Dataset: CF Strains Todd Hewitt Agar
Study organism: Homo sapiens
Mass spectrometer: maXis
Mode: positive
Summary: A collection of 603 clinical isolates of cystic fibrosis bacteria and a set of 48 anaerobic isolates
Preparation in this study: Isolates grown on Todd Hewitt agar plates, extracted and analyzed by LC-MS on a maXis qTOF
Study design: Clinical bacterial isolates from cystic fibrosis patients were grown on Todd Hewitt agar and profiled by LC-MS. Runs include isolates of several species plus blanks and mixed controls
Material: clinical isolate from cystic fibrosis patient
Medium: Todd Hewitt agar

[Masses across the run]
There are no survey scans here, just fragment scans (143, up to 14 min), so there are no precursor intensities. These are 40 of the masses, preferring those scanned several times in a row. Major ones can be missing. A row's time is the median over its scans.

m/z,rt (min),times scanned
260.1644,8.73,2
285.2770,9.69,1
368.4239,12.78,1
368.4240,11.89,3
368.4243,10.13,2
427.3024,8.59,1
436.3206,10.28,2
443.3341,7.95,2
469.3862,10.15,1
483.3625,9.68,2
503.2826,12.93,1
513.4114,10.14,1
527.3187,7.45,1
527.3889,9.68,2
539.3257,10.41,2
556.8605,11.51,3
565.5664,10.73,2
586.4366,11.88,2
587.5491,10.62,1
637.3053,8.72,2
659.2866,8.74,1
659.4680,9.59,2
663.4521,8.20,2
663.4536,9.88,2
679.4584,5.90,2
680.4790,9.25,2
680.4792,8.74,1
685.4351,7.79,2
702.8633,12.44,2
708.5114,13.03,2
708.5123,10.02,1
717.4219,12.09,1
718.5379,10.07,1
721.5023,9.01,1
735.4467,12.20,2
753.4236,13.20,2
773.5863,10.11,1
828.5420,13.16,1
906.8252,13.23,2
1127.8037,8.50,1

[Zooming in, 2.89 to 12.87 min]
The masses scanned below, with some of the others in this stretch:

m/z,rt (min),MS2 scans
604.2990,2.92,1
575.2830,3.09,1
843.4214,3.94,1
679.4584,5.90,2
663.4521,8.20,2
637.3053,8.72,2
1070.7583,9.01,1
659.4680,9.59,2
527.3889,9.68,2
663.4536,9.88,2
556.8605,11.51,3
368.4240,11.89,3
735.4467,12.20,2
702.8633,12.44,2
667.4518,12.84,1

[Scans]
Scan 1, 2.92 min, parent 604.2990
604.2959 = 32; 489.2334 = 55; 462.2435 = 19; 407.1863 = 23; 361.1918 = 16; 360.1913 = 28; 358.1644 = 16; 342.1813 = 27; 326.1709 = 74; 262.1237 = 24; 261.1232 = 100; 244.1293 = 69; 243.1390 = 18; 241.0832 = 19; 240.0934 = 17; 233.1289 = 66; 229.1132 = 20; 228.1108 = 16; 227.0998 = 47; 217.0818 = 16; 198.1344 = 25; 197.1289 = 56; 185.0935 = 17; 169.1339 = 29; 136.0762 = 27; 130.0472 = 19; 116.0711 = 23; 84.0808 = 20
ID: Likely beta-casochemotide-1, CC(C)C(NC(=O)C1CCCN1C(=O)C(N)Cc1ccc(O)cc1)C(=O)NC(CCC(=O)O)C(=O)N1CCCC1C(=O)O or a close isomer (C29H41N5O9, [M+H]+). Likely class: Polypeptides.
Assigned peaks:
84.0808 C5H10N+
116.0711 C5H10NO2+
136.0762 C8H10NO+
169.1339 C9H17N2O+
197.1289 C10H17N2O2+
217.0818 C8H13N2O5+
228.1108 C13H14N3O+
229.1132 C5H17N4O6+
233.1289 C13H17N2O2+
240.0934 C5H14N5O6+
243.1390 C16H19O2+
244.1293 C10H18N3O4+
261.1232 C14H17N2O3+
326.1709 C15H24N3O5+
342.1813 C19H24N3O3+
358.1644 C20H24NO5+
360.1913 C19H26N3O4+
489.2334 C24H33N4O7+ (C5H9NO2 lost)
604.2959 C29H42N5O9+ (precursor)

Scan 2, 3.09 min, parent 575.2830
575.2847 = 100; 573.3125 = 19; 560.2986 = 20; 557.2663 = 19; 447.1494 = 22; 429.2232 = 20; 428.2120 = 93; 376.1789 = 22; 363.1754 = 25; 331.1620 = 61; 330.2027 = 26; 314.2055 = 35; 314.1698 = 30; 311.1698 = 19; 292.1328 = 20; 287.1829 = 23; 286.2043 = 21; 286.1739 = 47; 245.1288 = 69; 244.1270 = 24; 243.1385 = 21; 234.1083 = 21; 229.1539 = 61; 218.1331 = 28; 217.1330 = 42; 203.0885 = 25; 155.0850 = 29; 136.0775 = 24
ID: Best ion formula, uncertain: C27H39N6O8+. The call may need more than this one scan.
Assigned peaks:
155.0850 C12H11+
217.1330 C13H17N2O+
229.1539 C11H21N2O3+
234.1083 C8H16N3O5+
245.1288 C14H17N2O2+
292.1328 C19H18NO2+
314.1698 C14H24N3O5+
314.2055 C15H28N3O4+
376.1789 C14H26N5O7+ (C13H13NO lost)
428.2120 C18H30N5O7+ (C9H9NO lost)
429.2232 C21H29N6O4+ (C6H10O4 lost)
447.1494 C20H23N4O8+ (C7H16N2 lost)
557.2663 C27H37N6O7+ (H2O lost)
575.2847 C27H39N6O8+ (precursor)
Structure candidates for C27H38N6O8 [M+H]+, most likely first:
33% NC(=O)CCC(NC(=O)C1CCCN1C(=O)C1CCCN1C(=O)C(N)Cc1ccccc1)C(=O)NC(CO)C(=O)O
67% not listed

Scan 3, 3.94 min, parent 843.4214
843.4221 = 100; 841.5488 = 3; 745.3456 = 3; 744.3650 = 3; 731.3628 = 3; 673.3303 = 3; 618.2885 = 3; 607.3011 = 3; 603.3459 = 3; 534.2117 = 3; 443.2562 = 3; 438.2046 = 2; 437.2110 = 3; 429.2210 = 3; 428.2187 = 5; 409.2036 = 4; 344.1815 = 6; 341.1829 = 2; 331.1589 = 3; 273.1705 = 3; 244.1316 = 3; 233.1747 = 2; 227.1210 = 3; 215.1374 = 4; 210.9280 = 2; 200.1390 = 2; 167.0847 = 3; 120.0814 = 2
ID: Likely formula C38H60N8O12 ([M+Na]+, ion C38H60N8NaO12+). This ion alone may not settle the call.
Assigned peaks:
120.0814 C8H10N+
167.0847 C13H11+
843.4221 C38H60N8NaO12+ (precursor)

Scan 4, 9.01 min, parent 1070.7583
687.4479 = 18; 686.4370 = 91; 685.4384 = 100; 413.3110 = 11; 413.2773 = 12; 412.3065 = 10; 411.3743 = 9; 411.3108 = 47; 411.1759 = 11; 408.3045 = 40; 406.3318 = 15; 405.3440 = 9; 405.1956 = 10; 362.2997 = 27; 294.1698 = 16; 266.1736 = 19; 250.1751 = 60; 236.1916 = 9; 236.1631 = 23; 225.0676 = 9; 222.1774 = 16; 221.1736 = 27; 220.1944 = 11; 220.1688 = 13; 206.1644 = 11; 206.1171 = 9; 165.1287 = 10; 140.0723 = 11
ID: No formula scored well. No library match.

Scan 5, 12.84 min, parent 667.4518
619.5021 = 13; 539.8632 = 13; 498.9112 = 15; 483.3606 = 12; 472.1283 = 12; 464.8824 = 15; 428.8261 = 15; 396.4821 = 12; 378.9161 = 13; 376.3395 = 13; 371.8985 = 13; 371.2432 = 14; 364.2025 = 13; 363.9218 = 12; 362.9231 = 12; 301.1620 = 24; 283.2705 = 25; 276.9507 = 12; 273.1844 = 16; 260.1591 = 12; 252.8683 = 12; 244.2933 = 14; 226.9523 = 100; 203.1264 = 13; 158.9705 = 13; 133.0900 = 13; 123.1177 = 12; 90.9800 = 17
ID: Low-mass fragments fit 123.1177 C9H15+. No formula scored well. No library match.

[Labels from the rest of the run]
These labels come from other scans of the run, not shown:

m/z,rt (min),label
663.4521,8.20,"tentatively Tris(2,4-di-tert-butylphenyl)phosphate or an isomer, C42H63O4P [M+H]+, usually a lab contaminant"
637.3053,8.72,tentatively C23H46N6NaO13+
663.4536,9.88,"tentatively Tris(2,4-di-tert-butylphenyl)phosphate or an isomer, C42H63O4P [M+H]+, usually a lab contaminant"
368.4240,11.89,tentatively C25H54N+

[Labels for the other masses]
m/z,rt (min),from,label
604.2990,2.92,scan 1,"likely beta-casochemotide-1 or an isomer, C29H41N5O9 [M+H]+"
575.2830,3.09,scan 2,tentatively C27H39N6O8+
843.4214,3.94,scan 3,probably C38H60N8O12 [M+Na]+
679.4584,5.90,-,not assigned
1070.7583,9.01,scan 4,not assigned
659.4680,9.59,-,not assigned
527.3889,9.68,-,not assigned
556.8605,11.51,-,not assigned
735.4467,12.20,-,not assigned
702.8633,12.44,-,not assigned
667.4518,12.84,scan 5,not assigned